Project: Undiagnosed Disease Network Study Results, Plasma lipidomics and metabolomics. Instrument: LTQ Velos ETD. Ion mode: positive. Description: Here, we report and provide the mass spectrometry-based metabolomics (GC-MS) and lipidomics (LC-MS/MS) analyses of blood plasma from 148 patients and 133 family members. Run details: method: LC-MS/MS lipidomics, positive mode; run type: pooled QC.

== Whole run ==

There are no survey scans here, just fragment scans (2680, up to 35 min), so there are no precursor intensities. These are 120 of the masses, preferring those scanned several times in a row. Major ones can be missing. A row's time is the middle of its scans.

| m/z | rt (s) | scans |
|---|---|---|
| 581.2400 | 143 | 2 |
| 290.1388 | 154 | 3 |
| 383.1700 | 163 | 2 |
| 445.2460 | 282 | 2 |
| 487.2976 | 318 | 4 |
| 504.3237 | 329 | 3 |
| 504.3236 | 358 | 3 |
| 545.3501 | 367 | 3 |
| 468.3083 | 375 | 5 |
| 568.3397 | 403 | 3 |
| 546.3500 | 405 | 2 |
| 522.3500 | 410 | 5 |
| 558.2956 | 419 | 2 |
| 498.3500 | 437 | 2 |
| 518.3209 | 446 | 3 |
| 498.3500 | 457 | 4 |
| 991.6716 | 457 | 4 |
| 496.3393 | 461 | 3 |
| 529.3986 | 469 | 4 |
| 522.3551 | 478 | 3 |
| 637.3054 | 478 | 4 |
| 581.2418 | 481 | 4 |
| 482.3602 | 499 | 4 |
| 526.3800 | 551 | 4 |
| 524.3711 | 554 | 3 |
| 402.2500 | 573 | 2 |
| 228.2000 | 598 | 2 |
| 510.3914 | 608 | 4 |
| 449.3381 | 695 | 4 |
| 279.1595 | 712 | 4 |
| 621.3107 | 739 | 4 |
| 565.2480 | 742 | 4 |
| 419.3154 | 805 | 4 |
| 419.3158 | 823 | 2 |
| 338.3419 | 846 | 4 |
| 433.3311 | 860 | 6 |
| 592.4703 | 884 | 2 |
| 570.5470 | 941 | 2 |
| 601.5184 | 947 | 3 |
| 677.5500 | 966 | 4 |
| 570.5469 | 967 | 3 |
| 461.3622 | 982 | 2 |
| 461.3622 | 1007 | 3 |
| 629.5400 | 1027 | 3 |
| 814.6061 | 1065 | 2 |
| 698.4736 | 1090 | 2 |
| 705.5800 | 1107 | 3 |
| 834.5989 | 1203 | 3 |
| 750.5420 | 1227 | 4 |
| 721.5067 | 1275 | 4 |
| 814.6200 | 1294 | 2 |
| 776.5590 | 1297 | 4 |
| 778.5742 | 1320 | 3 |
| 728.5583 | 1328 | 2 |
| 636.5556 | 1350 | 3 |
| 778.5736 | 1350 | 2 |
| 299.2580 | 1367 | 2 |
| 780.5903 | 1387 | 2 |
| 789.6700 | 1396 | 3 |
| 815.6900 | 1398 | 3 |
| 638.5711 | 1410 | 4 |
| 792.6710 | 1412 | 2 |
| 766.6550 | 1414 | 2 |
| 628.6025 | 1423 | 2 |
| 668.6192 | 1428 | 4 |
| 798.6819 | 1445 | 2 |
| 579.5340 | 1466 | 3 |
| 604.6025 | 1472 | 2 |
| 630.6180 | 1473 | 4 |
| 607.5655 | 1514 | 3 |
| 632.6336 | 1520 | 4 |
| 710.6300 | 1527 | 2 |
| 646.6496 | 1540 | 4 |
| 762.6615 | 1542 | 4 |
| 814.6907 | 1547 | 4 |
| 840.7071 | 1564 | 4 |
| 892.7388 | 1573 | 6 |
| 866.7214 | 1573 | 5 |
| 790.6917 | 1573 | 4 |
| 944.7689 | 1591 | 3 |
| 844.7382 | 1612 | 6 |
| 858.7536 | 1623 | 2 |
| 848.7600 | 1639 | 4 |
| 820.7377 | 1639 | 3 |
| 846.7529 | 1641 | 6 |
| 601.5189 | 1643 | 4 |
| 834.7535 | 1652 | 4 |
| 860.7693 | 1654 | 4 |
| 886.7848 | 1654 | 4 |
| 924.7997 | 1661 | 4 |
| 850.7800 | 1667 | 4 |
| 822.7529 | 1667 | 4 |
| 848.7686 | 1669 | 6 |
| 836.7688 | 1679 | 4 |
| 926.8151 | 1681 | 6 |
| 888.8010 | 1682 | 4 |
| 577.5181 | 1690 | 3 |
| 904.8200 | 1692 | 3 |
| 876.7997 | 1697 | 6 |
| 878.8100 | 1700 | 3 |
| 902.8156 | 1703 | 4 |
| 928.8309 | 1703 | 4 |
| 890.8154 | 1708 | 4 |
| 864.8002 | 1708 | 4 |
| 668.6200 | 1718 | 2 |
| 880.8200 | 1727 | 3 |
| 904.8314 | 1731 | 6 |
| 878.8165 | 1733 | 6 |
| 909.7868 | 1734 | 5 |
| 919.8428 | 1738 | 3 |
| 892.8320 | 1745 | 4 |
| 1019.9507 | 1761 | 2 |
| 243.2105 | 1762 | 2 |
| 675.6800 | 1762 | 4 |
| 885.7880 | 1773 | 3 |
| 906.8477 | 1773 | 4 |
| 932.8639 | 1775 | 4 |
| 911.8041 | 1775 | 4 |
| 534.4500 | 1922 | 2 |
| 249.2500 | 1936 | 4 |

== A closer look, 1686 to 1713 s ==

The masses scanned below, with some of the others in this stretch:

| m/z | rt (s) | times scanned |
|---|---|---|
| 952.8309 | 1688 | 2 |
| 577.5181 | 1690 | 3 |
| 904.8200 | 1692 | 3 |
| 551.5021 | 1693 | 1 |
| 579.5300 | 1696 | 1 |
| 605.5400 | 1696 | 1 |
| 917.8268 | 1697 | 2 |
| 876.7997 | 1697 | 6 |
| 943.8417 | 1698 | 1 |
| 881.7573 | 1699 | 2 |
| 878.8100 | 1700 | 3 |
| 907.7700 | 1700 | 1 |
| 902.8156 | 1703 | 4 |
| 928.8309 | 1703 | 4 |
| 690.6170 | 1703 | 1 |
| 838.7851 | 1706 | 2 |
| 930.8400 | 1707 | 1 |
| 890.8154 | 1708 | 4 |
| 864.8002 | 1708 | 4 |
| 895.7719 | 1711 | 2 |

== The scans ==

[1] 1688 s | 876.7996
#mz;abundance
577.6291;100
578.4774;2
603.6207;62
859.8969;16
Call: Ion formula probably C55H106NO6+.
Peak assignments: 577.6291 C40H81O+

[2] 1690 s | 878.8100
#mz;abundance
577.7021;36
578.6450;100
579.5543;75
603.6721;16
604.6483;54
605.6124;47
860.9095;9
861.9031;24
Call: Ion formula probably C55H106NO6+. The selected precursor is its M+2 isotope peak.

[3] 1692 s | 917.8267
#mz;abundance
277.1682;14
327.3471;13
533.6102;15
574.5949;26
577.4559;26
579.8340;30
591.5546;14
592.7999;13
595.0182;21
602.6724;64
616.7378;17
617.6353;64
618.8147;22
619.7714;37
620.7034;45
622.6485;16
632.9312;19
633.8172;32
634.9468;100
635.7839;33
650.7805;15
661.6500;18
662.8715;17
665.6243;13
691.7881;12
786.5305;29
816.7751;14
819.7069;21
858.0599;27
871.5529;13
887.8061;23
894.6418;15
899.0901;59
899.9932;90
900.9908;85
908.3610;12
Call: Ion formula probably C57H109N2O6+. This scan alone may not settle the call.

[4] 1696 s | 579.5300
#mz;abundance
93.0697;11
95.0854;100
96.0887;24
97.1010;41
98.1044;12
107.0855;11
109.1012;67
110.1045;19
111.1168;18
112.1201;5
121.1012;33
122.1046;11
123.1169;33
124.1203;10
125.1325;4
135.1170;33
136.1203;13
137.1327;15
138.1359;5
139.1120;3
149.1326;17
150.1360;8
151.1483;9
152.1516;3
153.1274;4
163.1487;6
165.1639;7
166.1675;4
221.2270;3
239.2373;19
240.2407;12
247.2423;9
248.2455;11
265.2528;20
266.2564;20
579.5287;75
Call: Fragments with one fitting formula: 165.1639 C12H21+, 163.1487 C12H19+, 151.1483 C11H19+, 149.1326 C11H17+, 137.1327 C10H17+, 135.1170 C10H15+, 123.1169 C9H15+, 121.1012 C9H13+, 111.1168 C8H15+, 109.1012 C8H13+, 107.0855 C8H11+, 97.1010 C7H13+, 95.0854 C7H11+, 93.0697 C7H9+.

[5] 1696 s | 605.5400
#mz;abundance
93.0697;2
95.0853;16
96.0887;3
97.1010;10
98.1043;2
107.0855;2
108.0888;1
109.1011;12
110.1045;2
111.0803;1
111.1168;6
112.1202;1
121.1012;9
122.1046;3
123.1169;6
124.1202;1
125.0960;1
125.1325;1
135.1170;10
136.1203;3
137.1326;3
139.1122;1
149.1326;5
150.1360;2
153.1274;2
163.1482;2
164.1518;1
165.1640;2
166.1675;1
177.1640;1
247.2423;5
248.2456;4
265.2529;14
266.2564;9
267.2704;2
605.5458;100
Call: Fragments with one fitting formula: 165.1640 C12H21+, 163.1482 C12H19+, 153.1274 C10H17O+, 149.1326 C11H17+, 139.1122 C9H15O+, 137.1326 C10H17+, 135.1170 C10H15+, 125.1325 C9H17+, 123.1169 C9H15+, 121.1012 C9H13+, 111.1168 C8H15+, 111.0803 C7H11O+, 109.1011 C8H13+, 107.0855 C8H11+, 97.1010 C7H13+, 95.0853 C7H11+, 93.0697 C7H9+. Tentative formulas, best first: C41H69N2O+ 0.14.

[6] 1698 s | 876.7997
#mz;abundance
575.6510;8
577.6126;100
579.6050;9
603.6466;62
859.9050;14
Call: Ion formula probably C55H106NO6+.

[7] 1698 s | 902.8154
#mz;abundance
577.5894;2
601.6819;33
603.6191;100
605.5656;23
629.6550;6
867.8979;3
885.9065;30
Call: Ion formula probably C57H108NO6+. This scan alone may not settle the call.

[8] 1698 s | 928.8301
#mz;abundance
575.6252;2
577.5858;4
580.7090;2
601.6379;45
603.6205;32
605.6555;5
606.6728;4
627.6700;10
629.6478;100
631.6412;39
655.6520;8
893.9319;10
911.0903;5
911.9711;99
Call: Ion formula probably C59H110NO6+.

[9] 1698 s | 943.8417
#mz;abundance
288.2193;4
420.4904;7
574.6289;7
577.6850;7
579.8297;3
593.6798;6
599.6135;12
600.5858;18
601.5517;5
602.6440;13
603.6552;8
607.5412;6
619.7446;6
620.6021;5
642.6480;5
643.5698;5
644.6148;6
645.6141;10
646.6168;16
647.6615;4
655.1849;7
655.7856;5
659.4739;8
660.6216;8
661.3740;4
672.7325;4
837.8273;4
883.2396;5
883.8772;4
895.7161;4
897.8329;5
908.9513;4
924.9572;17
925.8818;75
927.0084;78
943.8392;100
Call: Ion formula probably C59H111N2O6+. This ion alone may not settle the call.

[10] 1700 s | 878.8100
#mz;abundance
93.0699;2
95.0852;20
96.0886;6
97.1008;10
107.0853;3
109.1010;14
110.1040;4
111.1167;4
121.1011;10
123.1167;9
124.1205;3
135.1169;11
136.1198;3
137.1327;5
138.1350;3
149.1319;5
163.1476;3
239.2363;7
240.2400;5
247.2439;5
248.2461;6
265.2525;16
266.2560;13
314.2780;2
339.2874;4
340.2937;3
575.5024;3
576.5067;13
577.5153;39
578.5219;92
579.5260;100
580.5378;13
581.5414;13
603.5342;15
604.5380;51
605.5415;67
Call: Ion formula probably C55H106NO6+. The selected precursor is its M+2 isotope peak.

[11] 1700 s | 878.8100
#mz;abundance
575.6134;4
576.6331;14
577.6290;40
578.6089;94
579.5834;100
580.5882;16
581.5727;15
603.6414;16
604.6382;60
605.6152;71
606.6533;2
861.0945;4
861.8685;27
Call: Ion formula probably C55H106NO6+. The selected precursor is its M+2 isotope peak.

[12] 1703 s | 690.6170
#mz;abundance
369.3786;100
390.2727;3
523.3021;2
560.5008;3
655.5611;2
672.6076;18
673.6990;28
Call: Ion formula probably C47H80NO2+. Much of the strong signal is not assigned to this ion.

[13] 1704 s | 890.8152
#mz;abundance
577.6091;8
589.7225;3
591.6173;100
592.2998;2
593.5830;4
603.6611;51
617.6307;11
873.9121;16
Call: Ion formula probably C56H108NO6+.

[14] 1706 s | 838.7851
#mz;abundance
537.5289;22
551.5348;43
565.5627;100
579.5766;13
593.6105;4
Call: Composition C52H104NO6+; not identified further.

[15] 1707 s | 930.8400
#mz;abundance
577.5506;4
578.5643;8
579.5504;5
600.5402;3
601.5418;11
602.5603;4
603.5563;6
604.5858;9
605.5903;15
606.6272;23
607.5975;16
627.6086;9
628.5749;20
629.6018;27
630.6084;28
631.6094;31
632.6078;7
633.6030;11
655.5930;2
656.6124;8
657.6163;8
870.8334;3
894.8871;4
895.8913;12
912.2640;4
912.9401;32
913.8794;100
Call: Ion formula probably C59H110NO6+. The selected precursor is its M+2 isotope peak.

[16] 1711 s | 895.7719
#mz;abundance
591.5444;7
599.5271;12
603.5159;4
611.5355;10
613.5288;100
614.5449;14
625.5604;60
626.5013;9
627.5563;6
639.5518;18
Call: Composition C56H104NaO6+; not identified further. This scan alone may not settle the call.

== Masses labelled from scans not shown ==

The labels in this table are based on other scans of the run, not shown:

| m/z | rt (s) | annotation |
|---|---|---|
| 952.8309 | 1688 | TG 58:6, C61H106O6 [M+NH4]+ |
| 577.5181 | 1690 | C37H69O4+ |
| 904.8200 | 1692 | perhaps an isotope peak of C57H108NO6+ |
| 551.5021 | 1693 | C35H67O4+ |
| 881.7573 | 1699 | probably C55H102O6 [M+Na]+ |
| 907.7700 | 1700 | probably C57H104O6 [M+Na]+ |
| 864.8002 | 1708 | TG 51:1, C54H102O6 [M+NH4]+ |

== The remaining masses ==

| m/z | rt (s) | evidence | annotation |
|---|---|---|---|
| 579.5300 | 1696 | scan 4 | unassigned |
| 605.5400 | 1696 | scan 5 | unassigned |
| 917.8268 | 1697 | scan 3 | tentatively C57H109N2O6+ |
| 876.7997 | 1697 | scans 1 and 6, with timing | probably [M+NH4]+ of the molecule that gives 881.7573 (C55H102O6) |
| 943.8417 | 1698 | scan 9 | tentatively C59H111N2O6+ |
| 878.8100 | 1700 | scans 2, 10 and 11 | perhaps an isotope peak of C55H106NO6+ |
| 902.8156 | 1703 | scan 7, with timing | probably [M+NH4]+ of the molecule that gives 907.7700 (C57H104O6) |
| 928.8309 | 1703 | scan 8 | tentatively C59H110NO6+ |
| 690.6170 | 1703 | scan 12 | tentatively C47H80NO2+ (the spectrum may be mixed) |
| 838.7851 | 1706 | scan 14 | probably C52H104NO6+ |
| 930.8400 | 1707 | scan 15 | perhaps an isotope peak of C59H110NO6+ |
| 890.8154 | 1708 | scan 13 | tentatively C56H108NO6+ |
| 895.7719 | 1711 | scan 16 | probably C56H104NaO6+ |

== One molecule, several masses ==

- At 1699 s, 2 masses probably come from one molecule, C55H102O6: 881.7573 [M+Na]+ and 876.7997 [M+NH4]+.
- At 1700 s, 2 masses probably come from one molecule, C57H104O6: 907.7700 [M+Na]+ and 902.8156 [M+NH4]+.